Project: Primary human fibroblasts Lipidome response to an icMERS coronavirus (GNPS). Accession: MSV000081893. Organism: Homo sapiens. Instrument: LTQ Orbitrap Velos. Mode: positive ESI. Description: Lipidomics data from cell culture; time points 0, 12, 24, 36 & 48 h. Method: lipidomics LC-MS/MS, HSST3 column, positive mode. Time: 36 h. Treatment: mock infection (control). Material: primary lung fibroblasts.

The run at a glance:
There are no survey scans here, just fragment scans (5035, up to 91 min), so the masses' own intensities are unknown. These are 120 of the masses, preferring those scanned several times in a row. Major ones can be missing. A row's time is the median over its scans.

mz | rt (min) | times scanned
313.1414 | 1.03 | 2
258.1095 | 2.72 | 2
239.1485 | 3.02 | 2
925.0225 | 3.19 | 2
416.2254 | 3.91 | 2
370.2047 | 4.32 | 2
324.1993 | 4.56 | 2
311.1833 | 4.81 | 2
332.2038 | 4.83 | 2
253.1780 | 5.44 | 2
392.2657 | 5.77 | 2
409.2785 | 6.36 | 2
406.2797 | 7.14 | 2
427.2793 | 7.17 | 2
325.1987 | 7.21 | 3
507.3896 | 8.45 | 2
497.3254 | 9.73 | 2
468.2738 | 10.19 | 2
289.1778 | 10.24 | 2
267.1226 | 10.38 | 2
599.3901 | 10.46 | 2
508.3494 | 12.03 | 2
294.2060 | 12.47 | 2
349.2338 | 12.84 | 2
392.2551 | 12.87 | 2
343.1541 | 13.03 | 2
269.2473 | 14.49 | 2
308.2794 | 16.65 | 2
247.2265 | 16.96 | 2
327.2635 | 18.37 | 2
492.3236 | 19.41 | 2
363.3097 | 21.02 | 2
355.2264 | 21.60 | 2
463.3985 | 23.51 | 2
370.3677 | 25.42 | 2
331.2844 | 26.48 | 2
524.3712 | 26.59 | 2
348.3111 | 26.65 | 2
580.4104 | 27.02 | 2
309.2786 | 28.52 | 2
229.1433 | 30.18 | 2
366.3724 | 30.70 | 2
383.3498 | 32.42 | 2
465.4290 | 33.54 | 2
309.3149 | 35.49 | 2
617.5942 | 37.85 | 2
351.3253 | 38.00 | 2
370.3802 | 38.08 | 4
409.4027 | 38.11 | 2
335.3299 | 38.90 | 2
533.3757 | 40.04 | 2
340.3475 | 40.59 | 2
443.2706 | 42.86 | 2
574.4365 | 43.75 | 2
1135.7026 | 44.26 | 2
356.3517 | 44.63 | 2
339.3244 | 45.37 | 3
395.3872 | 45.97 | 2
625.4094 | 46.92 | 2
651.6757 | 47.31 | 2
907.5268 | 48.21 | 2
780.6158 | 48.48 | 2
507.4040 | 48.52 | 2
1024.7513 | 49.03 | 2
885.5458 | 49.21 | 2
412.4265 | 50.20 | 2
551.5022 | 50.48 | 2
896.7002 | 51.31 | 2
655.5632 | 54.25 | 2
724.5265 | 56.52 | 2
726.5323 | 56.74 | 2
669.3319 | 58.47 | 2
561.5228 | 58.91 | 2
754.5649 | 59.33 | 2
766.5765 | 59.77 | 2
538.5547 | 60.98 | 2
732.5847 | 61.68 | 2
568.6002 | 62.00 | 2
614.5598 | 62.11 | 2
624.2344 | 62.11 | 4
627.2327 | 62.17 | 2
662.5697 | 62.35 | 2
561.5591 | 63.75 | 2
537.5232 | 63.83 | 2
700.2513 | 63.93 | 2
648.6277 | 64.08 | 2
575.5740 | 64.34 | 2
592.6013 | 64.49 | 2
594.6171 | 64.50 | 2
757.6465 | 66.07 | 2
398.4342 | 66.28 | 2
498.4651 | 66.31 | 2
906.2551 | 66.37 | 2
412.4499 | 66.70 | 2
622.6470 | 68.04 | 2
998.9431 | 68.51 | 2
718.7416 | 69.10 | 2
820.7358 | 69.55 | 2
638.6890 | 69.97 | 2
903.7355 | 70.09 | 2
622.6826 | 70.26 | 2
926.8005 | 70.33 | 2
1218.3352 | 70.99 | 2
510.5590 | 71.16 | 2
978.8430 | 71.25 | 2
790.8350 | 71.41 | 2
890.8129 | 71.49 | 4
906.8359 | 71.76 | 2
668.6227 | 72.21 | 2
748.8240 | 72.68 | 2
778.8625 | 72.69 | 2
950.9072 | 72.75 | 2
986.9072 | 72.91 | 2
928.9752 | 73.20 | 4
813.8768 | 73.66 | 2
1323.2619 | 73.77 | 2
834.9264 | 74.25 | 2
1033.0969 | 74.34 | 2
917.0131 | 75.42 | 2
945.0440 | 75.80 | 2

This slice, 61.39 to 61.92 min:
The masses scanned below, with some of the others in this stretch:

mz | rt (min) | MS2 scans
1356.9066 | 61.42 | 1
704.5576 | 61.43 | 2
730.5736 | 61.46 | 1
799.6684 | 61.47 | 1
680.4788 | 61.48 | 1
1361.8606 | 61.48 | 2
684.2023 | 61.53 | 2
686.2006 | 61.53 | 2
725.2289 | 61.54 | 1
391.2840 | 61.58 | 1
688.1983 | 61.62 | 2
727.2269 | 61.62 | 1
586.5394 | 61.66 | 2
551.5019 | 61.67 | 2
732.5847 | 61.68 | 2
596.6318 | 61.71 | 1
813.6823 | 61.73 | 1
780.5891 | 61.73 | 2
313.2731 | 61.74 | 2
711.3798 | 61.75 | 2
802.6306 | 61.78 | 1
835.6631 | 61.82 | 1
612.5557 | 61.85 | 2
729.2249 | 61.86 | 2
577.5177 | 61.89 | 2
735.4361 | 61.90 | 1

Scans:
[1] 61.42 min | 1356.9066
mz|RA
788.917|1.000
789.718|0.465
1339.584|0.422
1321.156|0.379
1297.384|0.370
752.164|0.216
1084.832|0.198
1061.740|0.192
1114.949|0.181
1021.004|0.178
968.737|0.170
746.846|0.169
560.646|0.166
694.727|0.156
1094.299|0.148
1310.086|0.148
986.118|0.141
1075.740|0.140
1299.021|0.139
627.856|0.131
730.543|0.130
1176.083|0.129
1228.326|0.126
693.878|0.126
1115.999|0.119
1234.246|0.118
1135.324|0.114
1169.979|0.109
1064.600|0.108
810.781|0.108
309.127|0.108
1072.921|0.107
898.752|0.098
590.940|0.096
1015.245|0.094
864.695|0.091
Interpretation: Best ion formula, uncertain: C68H130N3O23+. Another ion of the same compound would help confirm this. Some main peaks are unassigned, so the spectrum may be mixed.

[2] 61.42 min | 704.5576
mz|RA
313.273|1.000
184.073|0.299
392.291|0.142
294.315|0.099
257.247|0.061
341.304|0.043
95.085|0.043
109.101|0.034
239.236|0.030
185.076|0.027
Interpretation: Lipid PE O-34:1 (C39H78NO7P, [M+H]+); chains and positions are not fixed. (p = 0.99).
Peaks:
  95.085: C7H11+
  184.073: C5H15NO4P+
  257.247: C16H33O2+
  294.315: C20H40N+
  313.273: C19H37O3+
  341.304: C21H41O3+
  392.291: C20H43NO4P+

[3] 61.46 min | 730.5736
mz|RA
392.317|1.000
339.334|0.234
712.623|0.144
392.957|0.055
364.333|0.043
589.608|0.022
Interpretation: The ion is C41H81NO7P+. (p = 0.95). Class: Glycerophospholipids. A better scan would help confirm this.
Peaks:
  392.317: C24H42NO3+

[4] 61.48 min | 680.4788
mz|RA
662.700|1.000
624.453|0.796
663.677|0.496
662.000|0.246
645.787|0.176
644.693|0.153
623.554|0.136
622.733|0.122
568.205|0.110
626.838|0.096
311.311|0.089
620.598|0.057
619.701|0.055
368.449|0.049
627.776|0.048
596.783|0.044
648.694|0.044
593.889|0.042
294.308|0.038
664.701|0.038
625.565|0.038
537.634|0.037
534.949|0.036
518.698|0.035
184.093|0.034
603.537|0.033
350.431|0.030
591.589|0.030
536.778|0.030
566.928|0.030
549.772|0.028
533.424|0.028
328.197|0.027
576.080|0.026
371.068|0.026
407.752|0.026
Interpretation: Best ion formula, uncertain: C42H67NO4P+. Another ion of the same compound would help confirm this.

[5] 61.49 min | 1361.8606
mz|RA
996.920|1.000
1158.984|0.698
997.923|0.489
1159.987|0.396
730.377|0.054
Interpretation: Tentatively CCCCCCCCCCCCCC=CC(O)C(COC1OC(CO)C(OC2OC(CO)C(OC3OC(CO)C(O)C(O)C3NC(C)=O)C(OC3OC(CO)C(O)C(O)C3O)C2O)C(O)C1O)NC(=O)CCCCCCCCCCCCCCCCCCCCCCC or a related isomer (C68H126N2O23, [M+Na]+). A better scan would help confirm this. (p = 0.51)

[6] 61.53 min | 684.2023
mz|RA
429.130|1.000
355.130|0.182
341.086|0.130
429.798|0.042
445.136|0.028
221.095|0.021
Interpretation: Reads as siloxane background ion. A better scan would help confirm this. (p = 0.93)

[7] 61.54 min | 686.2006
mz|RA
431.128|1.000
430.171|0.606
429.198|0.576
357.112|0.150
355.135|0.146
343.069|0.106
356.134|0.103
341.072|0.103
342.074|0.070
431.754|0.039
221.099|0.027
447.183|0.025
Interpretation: Reads as siloxane background ion. A better scan would help confirm this. (p = 0.93)

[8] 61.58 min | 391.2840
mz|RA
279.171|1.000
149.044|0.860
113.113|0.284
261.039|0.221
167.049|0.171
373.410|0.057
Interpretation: Reads as siloxane background ion. (p = 0.95)

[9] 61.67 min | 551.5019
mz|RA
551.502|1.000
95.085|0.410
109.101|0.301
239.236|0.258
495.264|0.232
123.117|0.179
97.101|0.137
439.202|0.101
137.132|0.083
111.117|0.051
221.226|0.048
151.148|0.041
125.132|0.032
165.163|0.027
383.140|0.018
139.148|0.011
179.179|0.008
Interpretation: The ion is C35H67O4+. (p = 1.00). Class: Glycerolipids.
Peaks:
  95.085: C7H11+
  97.101: C7H13+
  109.101: C8H13+
  111.117: C8H15+
  123.117: C9H15+
  125.132: C9H17+
  137.132: C10H17+
  151.148: C11H19+
  165.163: C12H21+
  221.226: C16H29+
  239.236: C16H31O+
  551.502: C35H67O4+ precursor

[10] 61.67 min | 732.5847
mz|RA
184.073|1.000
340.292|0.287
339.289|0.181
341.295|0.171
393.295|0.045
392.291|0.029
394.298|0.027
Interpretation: Level 3: PC O-33:1 | C41H82NO7P | [M+H]+.
Peaks:
  184.073: C5H15NO4P+
  339.289: C21H39O3+

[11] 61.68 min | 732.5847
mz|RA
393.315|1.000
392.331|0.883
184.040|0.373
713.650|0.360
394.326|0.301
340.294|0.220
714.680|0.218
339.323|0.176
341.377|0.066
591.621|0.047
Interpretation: Likely formula C41H82NO7P ([M+H]+, ion C41H83NO7P+). (p = 0.75). Class: Glycerophospholipids. A better scan would help confirm this.
Peaks:
  339.323: C22H43O2+
  341.377: C23H49O+
  392.331: C28H42N+
  393.315: C28H41O+

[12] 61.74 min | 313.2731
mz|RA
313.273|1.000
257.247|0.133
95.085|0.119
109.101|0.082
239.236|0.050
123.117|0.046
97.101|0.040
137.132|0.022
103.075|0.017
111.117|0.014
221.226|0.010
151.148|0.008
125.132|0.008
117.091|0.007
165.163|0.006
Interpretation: The ion is C19H37O3+. (p = 1.00). Class: Glycerolipids.
Peaks:
  95.085: C7H11+
  97.101: C7H13+
  103.075: C5H11O2+
  109.101: C8H13+
  111.117: C8H15+
  117.091: C6H13O2+ (loss of C13H24O)
  123.117: C9H15+ (loss of C10H22O3)
  125.132: C9H17+ (loss of C10H20O3)
  137.132: C10H17+ (loss of C9H20O3)
  151.148: C11H19+ (loss of C8H18O3)
  165.163: C12H21+ (loss of C7H16O3)
  221.226: C16H29+ (loss of C3H8O3)
  239.236: C16H31O+ (loss of C3H6O2)
  257.247: C16H33O2+ (loss of C3H4O)
  313.273: C19H37O3+ precursor

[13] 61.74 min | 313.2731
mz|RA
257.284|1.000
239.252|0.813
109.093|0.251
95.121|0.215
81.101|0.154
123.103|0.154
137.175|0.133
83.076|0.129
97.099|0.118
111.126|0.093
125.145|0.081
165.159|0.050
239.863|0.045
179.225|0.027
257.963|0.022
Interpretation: Best ion formula, uncertain: C19H37O3+.

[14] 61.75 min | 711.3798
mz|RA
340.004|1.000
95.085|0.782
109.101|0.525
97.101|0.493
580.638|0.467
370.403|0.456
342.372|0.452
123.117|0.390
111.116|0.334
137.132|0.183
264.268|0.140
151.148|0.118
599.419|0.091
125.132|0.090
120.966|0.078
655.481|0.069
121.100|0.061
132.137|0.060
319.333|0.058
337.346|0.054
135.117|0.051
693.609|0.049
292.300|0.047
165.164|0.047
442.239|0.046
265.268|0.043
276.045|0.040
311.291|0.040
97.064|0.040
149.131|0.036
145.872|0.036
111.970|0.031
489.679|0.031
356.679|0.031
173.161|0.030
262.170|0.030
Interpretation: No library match. Formula: undetermined. By mass alone: 151.148 C11H19+, 137.132 C10H17+, 135.117 C10H15+, 132.137 C7H18NO+, 125.132 C9H17+, 123.117 C9H15+, 121.100 C9H13+, 111.116 C8H15+, 109.101 C8H13+, 97.101 C7H13+, 95.085 C7H11+.

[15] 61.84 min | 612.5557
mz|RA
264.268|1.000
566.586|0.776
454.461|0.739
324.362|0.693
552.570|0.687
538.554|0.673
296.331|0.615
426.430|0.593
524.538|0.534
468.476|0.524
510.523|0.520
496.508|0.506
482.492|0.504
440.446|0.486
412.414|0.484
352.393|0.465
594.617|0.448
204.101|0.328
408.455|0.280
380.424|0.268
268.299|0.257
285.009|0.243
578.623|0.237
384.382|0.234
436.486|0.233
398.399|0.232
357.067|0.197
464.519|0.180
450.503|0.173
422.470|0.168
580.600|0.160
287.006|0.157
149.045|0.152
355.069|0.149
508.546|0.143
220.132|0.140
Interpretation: The ion is C37H74NO5+. (p = 0.93).
Peaks:
  149.045: C5H9O5+
  220.132: C13H18NO2+
  264.268: C18H34N+
  268.299: C18H38N+
  296.331: C20H42N+
  324.362: C22H46N+
  352.393: C24H50N+
  380.424: C26H54N+
  384.382: C24H50NO2+
  398.399: C25H52NO2+
  408.455: C28H58N+
  412.414: C26H54NO2+
  422.470: C29H60N+ (loss of C8H14O5)
  426.430: C27H56NO2+ (loss of C10H18O3)
  436.486: C30H62N+ (loss of C7H12O5)
  440.446: C28H58NO2+ (loss of C9H16O3)
  450.503: C31H64N+ (loss of C6H10O5)
  454.461: C29H60NO2+ (loss of C8H14O3)
  464.519: C32H66N+ (loss of C5H8O5)
  468.476: C30H62NO2+ (loss of C7H12O3)
  482.492: C31H64NO2+ (loss of C6H10O3)
  496.508: C32H66NO2+ (loss of C5H8O3)
  508.546: C34H70NO+ (loss of C3H4O4)
  510.523: C33H68NO2+ (loss of C4H6O3)
  524.538: C34H70NO2+ (loss of C3H4O3)
  538.554: C35H72NO2+ (loss of C2H2O3)

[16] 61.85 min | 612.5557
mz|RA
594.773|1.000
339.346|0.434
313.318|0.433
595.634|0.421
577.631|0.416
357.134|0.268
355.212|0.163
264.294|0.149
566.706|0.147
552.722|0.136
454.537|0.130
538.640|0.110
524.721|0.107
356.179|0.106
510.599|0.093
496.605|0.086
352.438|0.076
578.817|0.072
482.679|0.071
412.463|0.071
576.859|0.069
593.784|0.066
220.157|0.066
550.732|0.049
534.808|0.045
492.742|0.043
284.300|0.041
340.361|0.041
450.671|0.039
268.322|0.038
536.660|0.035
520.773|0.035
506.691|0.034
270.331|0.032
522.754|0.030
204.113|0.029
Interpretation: The ion is C37H74NO5+. A better scan would help confirm this. Some main peaks are unassigned, so the spectrum may be mixed.

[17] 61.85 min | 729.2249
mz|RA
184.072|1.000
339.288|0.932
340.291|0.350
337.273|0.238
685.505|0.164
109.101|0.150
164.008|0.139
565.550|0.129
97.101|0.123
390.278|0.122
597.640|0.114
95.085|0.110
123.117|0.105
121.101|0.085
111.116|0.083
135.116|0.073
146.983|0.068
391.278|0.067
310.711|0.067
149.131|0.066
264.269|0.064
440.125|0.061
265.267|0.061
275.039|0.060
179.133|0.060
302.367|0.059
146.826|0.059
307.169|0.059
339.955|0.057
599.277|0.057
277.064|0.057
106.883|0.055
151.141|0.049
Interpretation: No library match. Formula: undetermined. By mass alone: 135.116 C10H15+, 123.117 C9H15+, 121.101 C9H13+, 111.116 C8H15+, 109.101 C8H13+, 97.101 C7H13+, 95.085 C7H11+.

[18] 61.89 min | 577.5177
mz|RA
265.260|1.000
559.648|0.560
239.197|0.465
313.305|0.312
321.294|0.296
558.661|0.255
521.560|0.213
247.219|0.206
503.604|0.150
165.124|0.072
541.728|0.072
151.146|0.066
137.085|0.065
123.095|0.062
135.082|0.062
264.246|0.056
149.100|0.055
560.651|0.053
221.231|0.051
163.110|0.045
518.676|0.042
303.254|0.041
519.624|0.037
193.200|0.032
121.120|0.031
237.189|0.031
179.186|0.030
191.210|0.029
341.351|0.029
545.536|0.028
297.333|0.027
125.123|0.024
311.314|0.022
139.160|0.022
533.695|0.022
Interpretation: The ion is C37H69O4+. A better scan would help confirm this.

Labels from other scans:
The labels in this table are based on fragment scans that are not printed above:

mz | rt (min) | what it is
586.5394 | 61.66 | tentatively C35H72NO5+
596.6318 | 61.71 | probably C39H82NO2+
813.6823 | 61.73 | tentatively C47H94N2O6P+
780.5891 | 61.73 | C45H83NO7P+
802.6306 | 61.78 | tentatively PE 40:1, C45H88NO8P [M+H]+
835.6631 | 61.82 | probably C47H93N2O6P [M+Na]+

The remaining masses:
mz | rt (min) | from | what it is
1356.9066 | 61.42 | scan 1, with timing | probably [M+NH4]+ of the molecule that gives 1361.8606 (C68H126N2O23)
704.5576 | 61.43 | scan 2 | PE O-34:1, C39H78NO7P [M+H]+
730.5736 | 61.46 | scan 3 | probably C41H81NO7P+
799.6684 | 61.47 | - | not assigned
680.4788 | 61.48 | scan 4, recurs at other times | tentatively C42H67NO4P+ (perhaps background, or a peak's tail)
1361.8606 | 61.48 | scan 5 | tentatively CCCCCCCCCCCCCC=CC(O)C(COC1OC(CO)C(OC2OC(CO)C(OC3OC(CO)C(O)C(O)C3NC(C)=O)C(OC3OC(CO)C(O)C(O)C3O)C2O)C(O)C1O)NC(=O)CCCCCCCCCCCCCCCCCCCCCCC or an isomer, C68H126N2O23 [M+Na]+
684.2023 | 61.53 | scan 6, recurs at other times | probably a siloxane background ion (perhaps background, or a peak's tail)
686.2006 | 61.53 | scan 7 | probably a siloxane background ion
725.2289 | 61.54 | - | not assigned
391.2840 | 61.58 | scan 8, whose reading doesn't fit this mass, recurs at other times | not assigned (perhaps background, or a peak's tail)
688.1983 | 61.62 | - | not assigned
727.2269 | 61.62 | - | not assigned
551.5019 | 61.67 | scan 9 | C35H67O4+
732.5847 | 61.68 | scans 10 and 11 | PC O-33:1, C41H82NO7P [M+H]+
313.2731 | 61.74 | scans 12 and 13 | C19H37O3+
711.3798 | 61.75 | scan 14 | not assigned
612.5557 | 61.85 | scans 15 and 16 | C37H74NO5+
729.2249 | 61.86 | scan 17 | not assigned
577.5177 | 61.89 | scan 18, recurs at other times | probably C37H69O4+ (perhaps background, or a peak's tail)
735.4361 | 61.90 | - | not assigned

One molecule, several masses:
- At 61.48 min, 2 masses probably come from one molecule, tentatively CCCCCCCCCCCCCC=CC(O)C(COC1OC(CO)C(OC2OC(CO)C(OC3OC(CO)C(O)C(O)C3NC(C)=O)C(OC3OC(CO)C(O)C(O)C3O)C2O)C(O)C1O)NC(=O)CCCCCCCCCCCCCCCCCCCCCCC or an isomer (C68H126N2O23): 1361.8606 [M+Na]+ and 1356.9066 [M+NH4]+.